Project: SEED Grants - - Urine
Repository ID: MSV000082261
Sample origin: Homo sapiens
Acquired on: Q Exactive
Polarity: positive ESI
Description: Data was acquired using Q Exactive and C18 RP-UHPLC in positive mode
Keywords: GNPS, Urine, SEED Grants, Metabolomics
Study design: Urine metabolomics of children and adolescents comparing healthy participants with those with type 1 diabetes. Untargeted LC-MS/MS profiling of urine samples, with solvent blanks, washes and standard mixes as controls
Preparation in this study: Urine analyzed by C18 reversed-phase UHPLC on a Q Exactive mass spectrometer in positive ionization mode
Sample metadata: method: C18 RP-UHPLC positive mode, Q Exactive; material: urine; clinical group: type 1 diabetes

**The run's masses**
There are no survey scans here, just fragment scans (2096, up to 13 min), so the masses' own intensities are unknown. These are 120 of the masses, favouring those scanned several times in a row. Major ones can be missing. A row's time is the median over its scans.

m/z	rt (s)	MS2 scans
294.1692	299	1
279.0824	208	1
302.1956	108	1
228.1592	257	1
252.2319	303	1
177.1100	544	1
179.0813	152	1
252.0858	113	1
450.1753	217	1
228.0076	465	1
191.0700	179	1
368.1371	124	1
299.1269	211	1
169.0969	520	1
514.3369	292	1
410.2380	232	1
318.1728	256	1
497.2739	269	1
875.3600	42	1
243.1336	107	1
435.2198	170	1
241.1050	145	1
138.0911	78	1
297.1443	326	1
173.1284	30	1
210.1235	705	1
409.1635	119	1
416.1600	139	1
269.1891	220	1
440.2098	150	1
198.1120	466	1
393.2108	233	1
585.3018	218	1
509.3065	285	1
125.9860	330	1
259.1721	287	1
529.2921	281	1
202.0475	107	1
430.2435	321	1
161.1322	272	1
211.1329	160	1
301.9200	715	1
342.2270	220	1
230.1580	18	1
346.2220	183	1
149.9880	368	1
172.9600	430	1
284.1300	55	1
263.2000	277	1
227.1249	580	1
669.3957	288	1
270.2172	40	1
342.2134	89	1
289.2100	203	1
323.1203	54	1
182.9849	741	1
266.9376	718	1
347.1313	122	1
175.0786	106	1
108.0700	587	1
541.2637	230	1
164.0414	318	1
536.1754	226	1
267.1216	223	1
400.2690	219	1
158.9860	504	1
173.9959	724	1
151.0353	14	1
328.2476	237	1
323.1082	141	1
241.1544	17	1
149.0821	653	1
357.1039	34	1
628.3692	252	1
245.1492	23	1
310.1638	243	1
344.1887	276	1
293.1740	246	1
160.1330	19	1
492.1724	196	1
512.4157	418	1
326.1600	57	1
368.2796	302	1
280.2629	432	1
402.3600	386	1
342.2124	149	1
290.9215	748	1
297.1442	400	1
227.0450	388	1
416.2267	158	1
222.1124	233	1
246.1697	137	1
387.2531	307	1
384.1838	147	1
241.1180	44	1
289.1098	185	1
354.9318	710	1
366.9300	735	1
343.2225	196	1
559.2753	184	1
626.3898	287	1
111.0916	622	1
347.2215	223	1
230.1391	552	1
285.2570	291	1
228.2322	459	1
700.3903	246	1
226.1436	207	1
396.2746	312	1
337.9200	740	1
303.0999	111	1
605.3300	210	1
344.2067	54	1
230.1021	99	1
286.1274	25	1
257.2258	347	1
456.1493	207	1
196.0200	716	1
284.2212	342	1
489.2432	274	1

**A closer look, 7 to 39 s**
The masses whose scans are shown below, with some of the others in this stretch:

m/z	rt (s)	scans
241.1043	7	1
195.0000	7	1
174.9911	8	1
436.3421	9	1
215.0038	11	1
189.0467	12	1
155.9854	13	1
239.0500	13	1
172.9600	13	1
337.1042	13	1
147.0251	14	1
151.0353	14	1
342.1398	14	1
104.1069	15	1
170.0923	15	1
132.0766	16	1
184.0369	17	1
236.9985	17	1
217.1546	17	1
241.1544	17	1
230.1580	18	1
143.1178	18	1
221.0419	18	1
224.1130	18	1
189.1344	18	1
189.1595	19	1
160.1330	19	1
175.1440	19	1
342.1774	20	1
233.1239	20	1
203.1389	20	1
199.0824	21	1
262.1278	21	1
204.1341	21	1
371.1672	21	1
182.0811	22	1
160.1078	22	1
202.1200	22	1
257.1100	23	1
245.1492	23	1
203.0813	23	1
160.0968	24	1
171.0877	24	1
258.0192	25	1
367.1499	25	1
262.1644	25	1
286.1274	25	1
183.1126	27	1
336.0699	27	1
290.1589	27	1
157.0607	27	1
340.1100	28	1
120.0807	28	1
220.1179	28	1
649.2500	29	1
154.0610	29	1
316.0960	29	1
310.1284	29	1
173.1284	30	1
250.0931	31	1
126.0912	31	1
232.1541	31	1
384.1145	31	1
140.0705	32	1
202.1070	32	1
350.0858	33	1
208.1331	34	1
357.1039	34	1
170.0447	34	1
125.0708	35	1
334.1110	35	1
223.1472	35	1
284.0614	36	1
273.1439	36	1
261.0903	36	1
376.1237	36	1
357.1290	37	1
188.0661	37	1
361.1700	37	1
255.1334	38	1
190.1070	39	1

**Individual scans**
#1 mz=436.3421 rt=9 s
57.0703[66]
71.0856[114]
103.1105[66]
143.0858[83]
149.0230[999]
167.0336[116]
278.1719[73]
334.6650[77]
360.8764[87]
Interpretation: Likely formula C26H42O4 ([M+NH4]+, ion C26H46NO4+).
Annotated peaks: 57.0703 C4H9+ | 71.0856 C5H11+ | 143.0858 C11H11+ | 149.0230 C8H5O3+ | 167.0336 C8H7O4+
Candidates for C26H42O4 [M+NH4]+, with the chance of each: Dinonyl phthalate, CCCCCCCCCOC(=O)c1ccccc1C(=O)OCCCCCCCCC (0.11) | Octyl decyl phthalate, CCCCCCCCCCOC(=O)c1ccccc1C(=O)OCCCCCCCC (0.05) | 1-O-heptyl 2-O-undecyl benzene-1,2-dicarboxylate, CCCCCCCCCCCOC(=O)c1ccccc1C(=O)OCCCCCCC (0.04) | bis(2-ethylheptyl) benzene-1,2-dicarboxylate, CCCCCC(CC)COC(=O)c1ccccc1C(=O)OCC(CC)CCCCC (0.03) | none of these (0.77)

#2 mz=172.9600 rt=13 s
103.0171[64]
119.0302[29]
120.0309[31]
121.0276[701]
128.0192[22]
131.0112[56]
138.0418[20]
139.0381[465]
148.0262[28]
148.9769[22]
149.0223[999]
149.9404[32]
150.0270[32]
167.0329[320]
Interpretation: Likely inorganic or metal-containing ion. This scan alone may not settle the call.

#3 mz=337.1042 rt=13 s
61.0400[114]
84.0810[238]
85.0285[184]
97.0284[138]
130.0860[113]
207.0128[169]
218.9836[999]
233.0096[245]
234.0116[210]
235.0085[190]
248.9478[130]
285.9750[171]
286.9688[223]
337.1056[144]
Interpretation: By mass alone: 97.0284 C5H5O2+, 85.0285 C4H5O2+, 84.0810 C5H10N+.

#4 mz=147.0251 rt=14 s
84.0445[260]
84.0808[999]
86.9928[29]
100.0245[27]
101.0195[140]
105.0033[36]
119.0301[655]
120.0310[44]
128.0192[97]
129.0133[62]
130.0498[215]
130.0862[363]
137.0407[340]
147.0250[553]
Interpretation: Precursor loses CO to 119.0301, CH2O2 to 101.0195.

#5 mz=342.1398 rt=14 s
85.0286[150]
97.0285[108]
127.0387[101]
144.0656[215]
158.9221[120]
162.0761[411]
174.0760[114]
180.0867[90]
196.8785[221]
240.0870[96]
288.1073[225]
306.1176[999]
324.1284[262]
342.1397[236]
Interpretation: Likely formula C12H23NO10 ([M+H]+, ion C12H24NO10+).
Annotated peaks: 85.0286 C4H5O2+ | 97.0285 C5H5O2+ | 127.0387 C6H7O3+ | 144.0656 C6H10NO3+ | 162.0761 C6H12NO4+ | 174.0760 C7H12NO4+ | 180.0867 C6H14NO5+ | 240.0870 C11H14NO5+ | 288.1073 C12H18NO7+ (loss of 3 H2O) | 306.1176 C12H20NO8+ (loss of 2 H2O) | 324.1284 C12H22NO9+ (loss of H2O) | 342.1397 C12H24NO10+ precursor

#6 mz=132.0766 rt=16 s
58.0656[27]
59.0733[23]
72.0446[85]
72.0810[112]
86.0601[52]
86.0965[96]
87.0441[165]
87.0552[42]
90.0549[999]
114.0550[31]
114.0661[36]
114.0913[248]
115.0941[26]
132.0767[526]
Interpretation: [M+H]+ of C4H9N3O2, probably Creatine, CN(CC(=O)O)C(=N)N.
Annotated peaks: 72.0446 C3H6NO+ (loss of CH4N2O) | 87.0552 C3H7N2O+ (loss of CH3NO) | 90.0549 C3H8NO2+ (loss of CH2N2) | 132.0767 C4H10N3O2+ precursor
Candidates for C4H9N3O2 [M+H]+, with the chance of each: Creatine, CN(CC(=O)O)C(=N)N (0.78) | none of these (0.22)

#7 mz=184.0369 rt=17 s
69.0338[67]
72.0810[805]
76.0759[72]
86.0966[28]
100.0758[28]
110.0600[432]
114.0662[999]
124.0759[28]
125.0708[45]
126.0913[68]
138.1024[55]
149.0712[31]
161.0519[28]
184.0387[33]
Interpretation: Likely formula C6H11NO3 ([M+K]+, ion C6H11KNO3+). Another ion of the same compound would help confirm this.
Annotated peaks: 69.0338 C4H5O+ | 72.0810 C4H10N+ | 76.0759 C3H10NO+ | 110.0600 C6H8NO+ | 184.0387 C6H11KNO3+ precursor

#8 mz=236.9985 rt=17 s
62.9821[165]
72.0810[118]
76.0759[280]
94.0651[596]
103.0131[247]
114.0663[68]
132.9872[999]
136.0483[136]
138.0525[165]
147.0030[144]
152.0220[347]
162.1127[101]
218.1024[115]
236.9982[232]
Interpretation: Likely inorganic or metal-containing ion. This scan alone may not settle the call.

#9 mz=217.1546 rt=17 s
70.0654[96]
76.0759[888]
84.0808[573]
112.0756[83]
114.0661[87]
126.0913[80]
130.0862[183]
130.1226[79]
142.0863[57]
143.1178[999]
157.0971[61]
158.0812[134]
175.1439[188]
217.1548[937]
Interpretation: The ion is C10H21N2O3+.
Annotated peaks: 70.0654 C4H8N+ | 76.0759 C3H10NO+ | 84.0808 C5H10N+ | 112.0756 C6H10NO+ | 126.0913 C7H12NO+ (loss of C3H9NO2) | 130.0862 C6H12NO2+ (loss of C4H9NO) | 130.1226 C7H16NO+ (loss of C3H5NO2) | 142.0863 C7H12NO2+ (loss of C3H9NO) | 143.1178 C7H15N2O+ (loss of C3H6O2) | 157.0971 C7H13N2O2+ (loss of C3H8O) | 158.0812 C7H12NO3+ (loss of C3H9N) | 175.1439 C8H19N2O2+ (loss of C2H2O) | 217.1548 C10H21N2O3+ precursor

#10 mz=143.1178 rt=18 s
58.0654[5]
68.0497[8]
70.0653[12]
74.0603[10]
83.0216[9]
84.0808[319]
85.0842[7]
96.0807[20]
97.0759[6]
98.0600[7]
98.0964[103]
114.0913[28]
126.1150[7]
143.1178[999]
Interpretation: The ion is C7H15N2O+.
Annotated peaks: 84.0808 C5H10N+ (loss of C2H5NO) | 96.0807 C6H10N+ (loss of CH5NO) | 98.0964 C6H12N+ (loss of CH3NO) | 114.0913 C6H12NO+ (loss of CH3N) | 143.1178 C7H15N2O+ precursor

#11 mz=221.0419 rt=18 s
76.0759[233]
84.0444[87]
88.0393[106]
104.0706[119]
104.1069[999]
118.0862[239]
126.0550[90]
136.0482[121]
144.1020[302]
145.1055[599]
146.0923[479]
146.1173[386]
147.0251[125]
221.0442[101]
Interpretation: By mass alone: 104.0706 C4H10NO2+, 88.0393 C3H6NO2+, 84.0444 C4H6NO+, 76.0759 C3H10NO+.

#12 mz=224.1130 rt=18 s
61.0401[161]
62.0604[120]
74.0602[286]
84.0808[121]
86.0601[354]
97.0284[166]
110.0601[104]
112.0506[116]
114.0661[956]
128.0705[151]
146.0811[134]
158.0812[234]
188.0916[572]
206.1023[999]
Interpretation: Likely formula C8H17NO6 ([M+H]+, ion C8H18NO6+).
Annotated peaks: 62.0604 C2H8NO+ | 74.0602 C3H8NO+ | 84.0808 C5H10N+ | 86.0601 C4H8NO+ | 97.0284 C5H5O2+ | 110.0601 C6H8NO+ | 128.0705 C6H10NO2+ | 146.0811 C6H12NO3+ (loss of C2H6O3) | 158.0812 C7H12NO3+ | 188.0916 C8H14NO4+ (loss of 2 H2O) | 206.1023 C8H16NO5+ (loss of H2O)

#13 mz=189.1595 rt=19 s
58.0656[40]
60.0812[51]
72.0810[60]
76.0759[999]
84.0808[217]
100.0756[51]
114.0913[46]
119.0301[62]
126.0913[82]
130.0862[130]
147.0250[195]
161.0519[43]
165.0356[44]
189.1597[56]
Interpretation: The ion is C9H21N2O2+.
Annotated peaks: 58.0656 C3H8N+ | 60.0812 C3H10N+ | 72.0810 C4H10N+ | 76.0759 C3H10NO+ | 84.0808 C5H10N+ | 100.0756 C5H10NO+ (loss of C4H11NO) | 114.0913 C6H12NO+ (loss of C3H9NO) | 126.0913 C7H12NO+ | 130.0862 C6H12NO2+ (loss of C3H9N) | 189.1597 C9H21N2O2+ precursor
Candidates for C9H21N2O2 [M]+, with the chance of each: (2-amino-4-methylpentanoyl)oxy-trimethylazanium, CC(C)CC(N)C(=O)O[N+](C)(C)C (0.14) | none of these (0.86)

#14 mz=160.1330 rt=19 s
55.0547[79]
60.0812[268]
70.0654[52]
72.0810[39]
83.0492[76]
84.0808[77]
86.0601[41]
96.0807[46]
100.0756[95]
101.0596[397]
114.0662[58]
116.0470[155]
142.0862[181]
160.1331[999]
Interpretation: The ion is C8H18NO2+.
Annotated peaks: 55.0547 C4H7+ | 60.0812 C3H10N+ | 70.0654 C4H8N+ (loss of C4H10O2) | 72.0810 C4H10N+ (loss of C4H8O2) | 83.0492 C5H7O+ | 84.0808 C5H10N+ (loss of C3H8O2) | 86.0601 C4H8NO+ (loss of C4H10O) | 96.0807 C6H10N+ | 100.0756 C5H10NO+ (loss of C3H8O) | 101.0596 C5H9O2+ (loss of C3H9N) | 160.1331 C8H18NO2+ precursor

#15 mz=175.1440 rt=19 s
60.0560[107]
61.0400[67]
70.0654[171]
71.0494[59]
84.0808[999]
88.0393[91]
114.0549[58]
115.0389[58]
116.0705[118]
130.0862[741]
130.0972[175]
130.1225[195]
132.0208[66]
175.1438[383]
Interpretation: The ion is C8H19N2O2+.
Annotated peaks: 70.0654 C4H8N+ | 71.0494 C4H7O+ | 84.0808 C5H10N+ (loss of C3H9NO2) | 88.0393 C3H6NO2+ (loss of C5H13N) | 116.0705 C5H10NO2+ (loss of C3H9N) | 130.0862 C6H12NO2+ (loss of C2H7N) | 130.1225 C7H16NO+ (loss of CH3NO) | 175.1438 C8H19N2O2+ precursor

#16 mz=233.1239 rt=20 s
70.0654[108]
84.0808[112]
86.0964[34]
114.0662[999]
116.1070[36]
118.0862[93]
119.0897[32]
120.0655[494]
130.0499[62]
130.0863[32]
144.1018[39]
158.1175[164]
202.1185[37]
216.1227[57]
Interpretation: [M+H]+ of C8H16N4O4; a weak lead is CC(O)C(NC(=O)CN(C)C(=N)N)C(=O)O or something close to it.
Annotated peaks: 70.0654 C4H8N+ | 84.0808 C5H10N+ | 114.0662 C4H8N3O+ | 118.0862 C5H12NO2+ | 120.0655 C4H10NO3+ | 130.0499 C5H8NO3+
Candidates for C8H16N4O4 [M+H]+, with the chance of each: CC(O)C(NC(=O)CN(C)C(=N)N)C(=O)O (0.41) | none of these (0.59)

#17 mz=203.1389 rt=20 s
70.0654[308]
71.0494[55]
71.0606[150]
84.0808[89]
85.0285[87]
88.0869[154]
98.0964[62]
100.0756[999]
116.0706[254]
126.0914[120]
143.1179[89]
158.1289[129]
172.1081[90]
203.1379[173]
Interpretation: The ion is C9H19N2O3+.
Annotated peaks: 70.0654 C4H8N+ | 71.0494 C4H7O+ | 71.0606 C3H7N2+ | 84.0808 C5H10N+ | 85.0285 C4H5O2+ | 98.0964 C6H12N+ | 100.0756 C5H10NO+ | 116.0706 C5H10NO2+ (loss of C4H9NO) | 126.0914 C7H12NO+ (loss of C2H7NO2) | 143.1179 C7H15N2O+ (loss of C2H4O2) | 203.1379 C9H19N2O3+ precursor

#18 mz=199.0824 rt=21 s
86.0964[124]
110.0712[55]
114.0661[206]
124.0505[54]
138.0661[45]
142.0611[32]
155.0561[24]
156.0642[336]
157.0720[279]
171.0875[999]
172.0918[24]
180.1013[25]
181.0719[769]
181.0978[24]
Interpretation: Likely formula C7H10N4O3 ([M+H]+, ion C7H11N4O3+). Likely class: Diazines.
Annotated peaks: 110.0712 C5H8N3+ (loss of C2H3NO3) | 114.0661 C4H8N3O+ (loss of C3H3NO2) | 124.0505 C5H6N3O+ (loss of C2H5NO2) | 138.0661 C6H8N3O+ (loss of CH3NO2) | 156.0642 C5H8N4O2+• | 157.0720 C5H9N4O2+ (loss of C2H2O) | 171.0875 C6H11N4O2+ (loss of CO) | 181.0719 C7H9N4O2+ (loss of H2O)

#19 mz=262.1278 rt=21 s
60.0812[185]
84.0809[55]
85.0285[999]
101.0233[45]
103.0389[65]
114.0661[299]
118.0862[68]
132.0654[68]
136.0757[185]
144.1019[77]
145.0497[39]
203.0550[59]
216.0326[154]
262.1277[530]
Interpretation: Fragments are those of a acylcarnitine. Mass fits CAR 4:1;O2, C11H19NO6, as [M+H]+.
Annotated peaks: 60.0812 C3H10N+ | 84.0809 C5H10N+ | 85.0285 C4H5O2+ | 101.0233 C4H5O3+ | 103.0389 C4H7O3+ | 118.0862 C5H12NO2+ | 132.0654 C5H10NO3+ | 136.0757 C8H10NO+ | 144.1019 C7H14NO2+ | 203.0550 C8H11O6+ (loss of C3H9N) | 262.1277 C11H20NO6+ precursor

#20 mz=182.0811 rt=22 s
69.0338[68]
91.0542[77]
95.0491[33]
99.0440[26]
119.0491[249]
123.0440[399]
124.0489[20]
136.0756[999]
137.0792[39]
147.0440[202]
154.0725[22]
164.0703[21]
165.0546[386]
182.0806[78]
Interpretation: Level 2: Tyrosine | C9H11NO3 | [M+H]+ | NC(Cc1ccc(O)cc1)C(=O)O No standard was run, so an isomer is possible.
Annotated peaks: 91.0542 C7H7+ (loss of C2H5NO3) | 95.0491 C6H7O+ (loss of C3H5NO2) | 119.0491 C8H7O+ (loss of CH5NO2) | 123.0440 C7H7O2+ (loss of C2H5NO) | 136.0756 C8H10NO+ (loss of CH2O2) | 147.0440 C9H7O2+ (loss of H2O + NH3) | 165.0546 C9H9O3+ (loss of NH3) | 182.0806 C9H12NO3+ precursor

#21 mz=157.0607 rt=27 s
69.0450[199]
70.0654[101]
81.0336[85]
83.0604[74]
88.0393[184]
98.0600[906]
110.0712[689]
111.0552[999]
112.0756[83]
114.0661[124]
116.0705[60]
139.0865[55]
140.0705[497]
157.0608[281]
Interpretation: Likely formula C6H8N2O3 ([M+H]+, ion C6H9N2O3+).
Annotated peaks: 69.0450 C3H5N2+ (loss of C3H4O3) | 70.0654 C4H8N+ (loss of C2HNO3) | 81.0336 C5H5O+ (loss of CH4N2O2) | 83.0604 C4H7N2+ (loss of C2H2O3) | 88.0393 C3H6NO2+ (loss of C3H3NO) | 98.0600 C5H8NO+ (loss of CHNO2) | 111.0552 C5H7N2O+ (loss of CH2O2) | 157.0608 C6H9N2O3+ precursor

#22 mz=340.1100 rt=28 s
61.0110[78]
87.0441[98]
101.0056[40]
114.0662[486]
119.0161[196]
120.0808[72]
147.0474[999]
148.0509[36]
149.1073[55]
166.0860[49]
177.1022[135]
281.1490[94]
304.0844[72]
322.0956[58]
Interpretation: By mass alone: 149.1073 C9H13N2+, 120.0808 C8H10N+, 114.0662 C4H8N3O+, 87.0441 C4H7O2+.

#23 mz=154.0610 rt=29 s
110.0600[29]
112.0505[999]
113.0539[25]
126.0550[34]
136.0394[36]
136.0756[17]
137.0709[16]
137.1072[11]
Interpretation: Likely formula C6H7N3O2 ([M+H]+, ion C6H8N3O2+).
Annotated peaks: 112.0505 C4H6N3O+ (loss of C2H2O)
Candidates for C6H7N3O2 [M+H]+, with the chance of each: N-(2-oxo-1H-pyrimidin-6-yl)acetamide, CC(=O)Nc1ccnc(=O)[nH]1 (0.48) | none of these (0.52)

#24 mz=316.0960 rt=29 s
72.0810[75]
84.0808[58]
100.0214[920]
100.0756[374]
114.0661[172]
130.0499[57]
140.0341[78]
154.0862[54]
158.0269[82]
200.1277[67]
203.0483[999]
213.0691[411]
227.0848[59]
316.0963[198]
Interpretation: Likely formula C12H17N3O5S ([M+H]+, ion C12H18N3O5S+).
Annotated peaks: 72.0810 C4H10N+ | 84.0808 C5H10N+ | 100.0214 C4H6NS+ | 100.0756 C5H10NO+ | 114.0661 C4H8N3O+ | 130.0499 C5H8NO3+ | 140.0341 C6H6NO3+ | 154.0862 C8H12NO2+ | 158.0269 C6H8NO2S+ | 200.1277 C10H18NO3+ | 203.0483 C7H11N2O3S+ | 213.0691 C9H13N2O2S+ | 227.0848 C10H15N2O2S+ (loss of C2H3NO3) | 316.0963 C12H18N3O5S+ precursor

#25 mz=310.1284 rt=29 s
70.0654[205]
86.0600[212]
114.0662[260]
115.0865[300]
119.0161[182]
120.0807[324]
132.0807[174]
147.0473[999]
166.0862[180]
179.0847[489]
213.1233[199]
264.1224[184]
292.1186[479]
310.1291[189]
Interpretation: Tentative composition C15H20NO6+.
Annotated peaks: 70.0654 C4H8N+ | 86.0600 C4H8NO+ | 120.0807 C8H10N+ | 132.0807 C9H10N+ | 166.0862 C9H12NO2+ | 179.0847 C14H11+ | 264.1224 C14H18NO4+ (loss of CH2O2) | 292.1186 C15H18NO5+ (loss of H2O) | 310.1291 C15H20NO6+ precursor

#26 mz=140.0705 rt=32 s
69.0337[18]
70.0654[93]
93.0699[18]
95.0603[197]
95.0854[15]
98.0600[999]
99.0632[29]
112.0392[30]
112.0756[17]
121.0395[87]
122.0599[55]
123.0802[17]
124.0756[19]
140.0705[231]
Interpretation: The ion is C7H10NO2+.
Annotated peaks: 70.0654 C4H8N+ (loss of C3H2O2) | 98.0600 C5H8NO+ (loss of C2H2O) | 122.0599 C7H8NO+ (loss of H2O) | 140.0705 C7H10NO2+ precursor
Candidates for C7H11NO3 [M+H-H2O]+, with the chance of each: 2-oxo-1-pyrrolidinepropionate, O=C(O)CCN1CCCC1=O (0.44) | none of these (0.56)

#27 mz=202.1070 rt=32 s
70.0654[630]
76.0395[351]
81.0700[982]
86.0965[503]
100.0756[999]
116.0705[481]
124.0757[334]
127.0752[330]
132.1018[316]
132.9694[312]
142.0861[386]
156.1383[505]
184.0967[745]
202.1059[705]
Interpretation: The ion is C9H16NO4+.
Annotated peaks: 70.0654 C4H8N+ | 76.0395 C2H6NO2+ | 81.0700 C6H9+ | 86.0965 C5H12N+ | 100.0756 C5H10NO+ | 116.0705 C5H10NO2+ (loss of C4H6O2) | 124.0757 C7H10NO+ (loss of C2H6O3) | 127.0752 C7H11O2+ (loss of C2H5NO2) | 132.1018 C6H14NO2+ (loss of C3H2O2) | 142.0861 C7H12NO2+ (loss of C2H4O2) | 184.0967 C9H14NO3+ (loss of H2O) | 202.1059 C9H16NO4+ precursor

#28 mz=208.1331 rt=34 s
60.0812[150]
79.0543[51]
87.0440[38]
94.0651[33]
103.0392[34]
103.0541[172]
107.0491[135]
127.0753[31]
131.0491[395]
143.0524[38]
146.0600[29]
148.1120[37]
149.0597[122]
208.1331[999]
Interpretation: The ion is C12H18NO2+.
Annotated peaks: 60.0812 C3H10N+ | 79.0543 C6H7+ | 87.0440 C4H7O2+ | 94.0651 C6H8N+ | 103.0541 C8H7+ | 107.0491 C7H7O+ | 127.0753 C7H11O2+ (loss of C5H7N) | 131.0491 C9H7O+ | 146.0600 C9H8NO+ | 148.1120 C10H14N+ (loss of C2H4O2) | 149.0597 C9H9O2+ (loss of C3H9N) | 208.1331 C12H18NO2+ precursor

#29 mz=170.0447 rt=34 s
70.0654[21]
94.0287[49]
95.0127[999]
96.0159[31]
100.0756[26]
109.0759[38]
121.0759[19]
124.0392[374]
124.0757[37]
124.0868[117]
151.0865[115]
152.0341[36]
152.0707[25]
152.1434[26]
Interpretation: N-(2-furoyl)glycine, O=C(O)CNC(=O)c1ccco1; C7H7NO4, [M+H]+. No standard was run. Likely class: Carboxylic acids and derivatives.
Annotated peaks: 94.0287 C5H4NO+ (loss of C2H4O3) | 95.0127 C5H3O2+ (loss of C2H5NO2) | 124.0392 C6H6NO2+ (loss of CH2O2)
Candidates for C7H7NO4 [M+H]+, with the chance of each: N-(2-furoyl)glycine, O=C(O)CNC(=O)c1ccco1 (0.94) | none of these (0.06)

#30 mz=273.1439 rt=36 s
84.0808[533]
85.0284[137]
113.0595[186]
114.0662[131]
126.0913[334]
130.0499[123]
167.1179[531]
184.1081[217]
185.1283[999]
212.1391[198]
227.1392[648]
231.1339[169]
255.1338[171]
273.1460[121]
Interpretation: Likely formula C12H20N2O5 ([M+H]+, ion C12H21N2O5+). Likely class: Carboxylic acids and derivatives.
Annotated peaks: 84.0808 C5H10N+ | 85.0284 C4H5O2+ | 113.0595 C6H9O2+ | 126.0913 C7H12NO+ | 130.0499 C5H8NO3+ | 167.1179 C9H15N2O+ | 185.1283 C9H17N2O2+ (loss of C3H4O3) | 227.1392 C11H19N2O3+ (loss of CH2O2) | 231.1339 C10H19N2O4+ (loss of C2H2O) | 255.1338 C12H19N2O4+ (loss of H2O) | 273.1460 C12H21N2O5+ precursor
Candidates for C12H20N2O5 [M+H]+, with the chance of each: 2-acetamido-6-(4-hydroxy-2-oxopyrrolidin-1-yl)hexanoic acid, CC(=O)NC(CCCCN1CC(O)CC1=O)C(=O)O (0.10) | none of these (0.90)

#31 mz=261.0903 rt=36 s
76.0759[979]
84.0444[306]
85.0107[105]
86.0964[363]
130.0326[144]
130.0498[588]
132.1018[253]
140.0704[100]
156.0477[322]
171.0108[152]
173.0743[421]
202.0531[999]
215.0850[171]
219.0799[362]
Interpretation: Likely formula C10H16N2O4S ([M+H]+, ion C10H17N2O4S+). Likely class: Carboxylic acids and derivatives.
Annotated peaks: 76.0759 C3H10NO+ | 84.0444 C4H6NO+ | 85.0107 C4H5S+ | 86.0964 C5H12N+ | 130.0326 C5H8NOS+ | 130.0498 C5H8NO3+ | 132.1018 C6H14NO2+ | 140.0704 C7H10NO2+ | 156.0477 C7H10NOS+ | 171.0108 C7H7O3S+ (loss of C3H10N2O) | 173.0743 C7H13N2OS+ (loss of C3H4O3) | 202.0531 C8H12NO3S+ (loss of C2H5NO) | 215.0850 C9H15N2O2S+ (loss of CH2O2) | 219.0799 C8H15N2O3S+ (loss of C2H2O)

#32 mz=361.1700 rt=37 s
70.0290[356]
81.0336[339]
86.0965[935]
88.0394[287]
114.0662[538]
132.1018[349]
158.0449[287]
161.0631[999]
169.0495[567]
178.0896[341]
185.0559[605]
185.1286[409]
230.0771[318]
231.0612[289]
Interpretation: Likely formula C14H24N4O7 ([M+H]+, ion C14H25N4O7+).
Annotated peaks: 70.0290 C3H4NO+ | 81.0336 C5H5O+ | 86.0965 C5H12N+ | 88.0394 C3H6NO2+ | 114.0662 C4H8N3O+ | 132.1018 C6H14NO2+ | 158.0449 C6H8NO4+ | 169.0495 C8H9O4+ | 185.0559 C7H9N2O4+ | 185.1286 C9H17N2O2+ | 230.0771 C8H12N3O5+ | 231.0612 C8H11N2O6+

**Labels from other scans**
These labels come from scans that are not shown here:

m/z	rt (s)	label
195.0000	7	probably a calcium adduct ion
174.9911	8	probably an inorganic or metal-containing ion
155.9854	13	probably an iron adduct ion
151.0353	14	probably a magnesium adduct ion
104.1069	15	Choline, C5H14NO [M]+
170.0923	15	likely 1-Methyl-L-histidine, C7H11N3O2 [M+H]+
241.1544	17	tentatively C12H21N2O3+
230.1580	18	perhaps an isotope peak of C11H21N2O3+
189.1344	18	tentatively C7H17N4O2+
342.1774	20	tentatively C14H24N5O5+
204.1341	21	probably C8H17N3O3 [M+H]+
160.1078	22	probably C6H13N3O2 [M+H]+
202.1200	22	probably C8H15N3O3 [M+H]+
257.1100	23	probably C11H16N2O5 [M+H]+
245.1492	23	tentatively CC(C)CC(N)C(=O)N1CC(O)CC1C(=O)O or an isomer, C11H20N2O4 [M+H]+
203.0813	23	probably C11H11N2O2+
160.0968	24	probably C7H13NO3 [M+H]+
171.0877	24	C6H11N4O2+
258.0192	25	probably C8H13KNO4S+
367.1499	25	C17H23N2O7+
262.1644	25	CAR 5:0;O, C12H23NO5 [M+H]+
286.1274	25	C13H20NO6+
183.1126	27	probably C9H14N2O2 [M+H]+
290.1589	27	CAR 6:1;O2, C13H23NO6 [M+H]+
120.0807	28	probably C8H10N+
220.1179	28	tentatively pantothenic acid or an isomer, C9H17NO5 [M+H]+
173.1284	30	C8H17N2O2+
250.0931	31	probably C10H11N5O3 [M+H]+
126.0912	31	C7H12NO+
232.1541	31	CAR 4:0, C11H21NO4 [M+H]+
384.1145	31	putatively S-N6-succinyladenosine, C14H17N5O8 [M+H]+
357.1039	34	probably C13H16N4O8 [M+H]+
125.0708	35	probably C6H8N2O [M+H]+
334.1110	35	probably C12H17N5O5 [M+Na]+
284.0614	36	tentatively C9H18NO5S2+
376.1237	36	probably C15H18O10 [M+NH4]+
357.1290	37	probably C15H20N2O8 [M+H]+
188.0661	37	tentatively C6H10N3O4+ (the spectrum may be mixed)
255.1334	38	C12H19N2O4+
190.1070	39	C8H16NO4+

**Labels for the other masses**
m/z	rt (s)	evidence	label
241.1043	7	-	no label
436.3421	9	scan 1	probably C26H42O4 [M+NH4]+
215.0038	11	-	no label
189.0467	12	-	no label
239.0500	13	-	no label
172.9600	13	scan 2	probably an inorganic or metal-containing ion
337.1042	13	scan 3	no label
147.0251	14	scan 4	no label
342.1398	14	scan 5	probably C12H23NO10 [M+H]+
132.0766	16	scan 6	likely Creatine, C4H9N3O2 [M+H]+
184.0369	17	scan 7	probably C6H11NO3 [M+K]+
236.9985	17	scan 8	probably an inorganic or metal-containing ion
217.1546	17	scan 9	C10H21N2O3+
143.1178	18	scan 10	C7H15N2O+
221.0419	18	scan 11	no label
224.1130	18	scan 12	probably C8H17NO6 [M+H]+
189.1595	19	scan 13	C9H21N2O2+
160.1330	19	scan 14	C8H18NO2+
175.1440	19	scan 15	C8H19N2O2+
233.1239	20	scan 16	tentatively CC(O)C(NC(=O)CN(C)C(=N)N)C(=O)O or an isomer, C8H16N4O4 [M+H]+
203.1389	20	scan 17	C9H19N2O3+
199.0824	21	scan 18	probably C7H10N4O3 [M+H]+
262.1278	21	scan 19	CAR 4:1;O2, C11H19NO6 [M+H]+
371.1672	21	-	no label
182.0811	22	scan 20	putatively Tyrosine, C9H11NO3 [M+H]+
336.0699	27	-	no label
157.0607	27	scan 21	probably C6H8N2O3 [M+H]+
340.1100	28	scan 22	no label
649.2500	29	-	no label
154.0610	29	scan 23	probably C6H7N3O2 [M+H]+
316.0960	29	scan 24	probably C12H17N3O5S [M+H]+
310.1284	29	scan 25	tentatively C15H20NO6+
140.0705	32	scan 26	C7H10NO2+
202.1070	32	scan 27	C9H16NO4+
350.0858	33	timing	probably [M+K]+ of the molecule that gives 334.1110 (C12H17N5O5)
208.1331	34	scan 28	C12H18NO2+
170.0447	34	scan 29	N-(2-furoyl)glycine, C7H7NO4 [M+H]+
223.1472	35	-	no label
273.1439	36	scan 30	probably C12H20N2O5 [M+H]+
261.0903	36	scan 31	probably C10H16N2O4S [M+H]+
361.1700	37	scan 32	probably C14H24N4O7 [M+H]+

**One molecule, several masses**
- At 35 s, 2 masses probably come from one molecule, C12H17N5O5: 334.1110 [M+Na]+ and 350.0858 [M+K]+.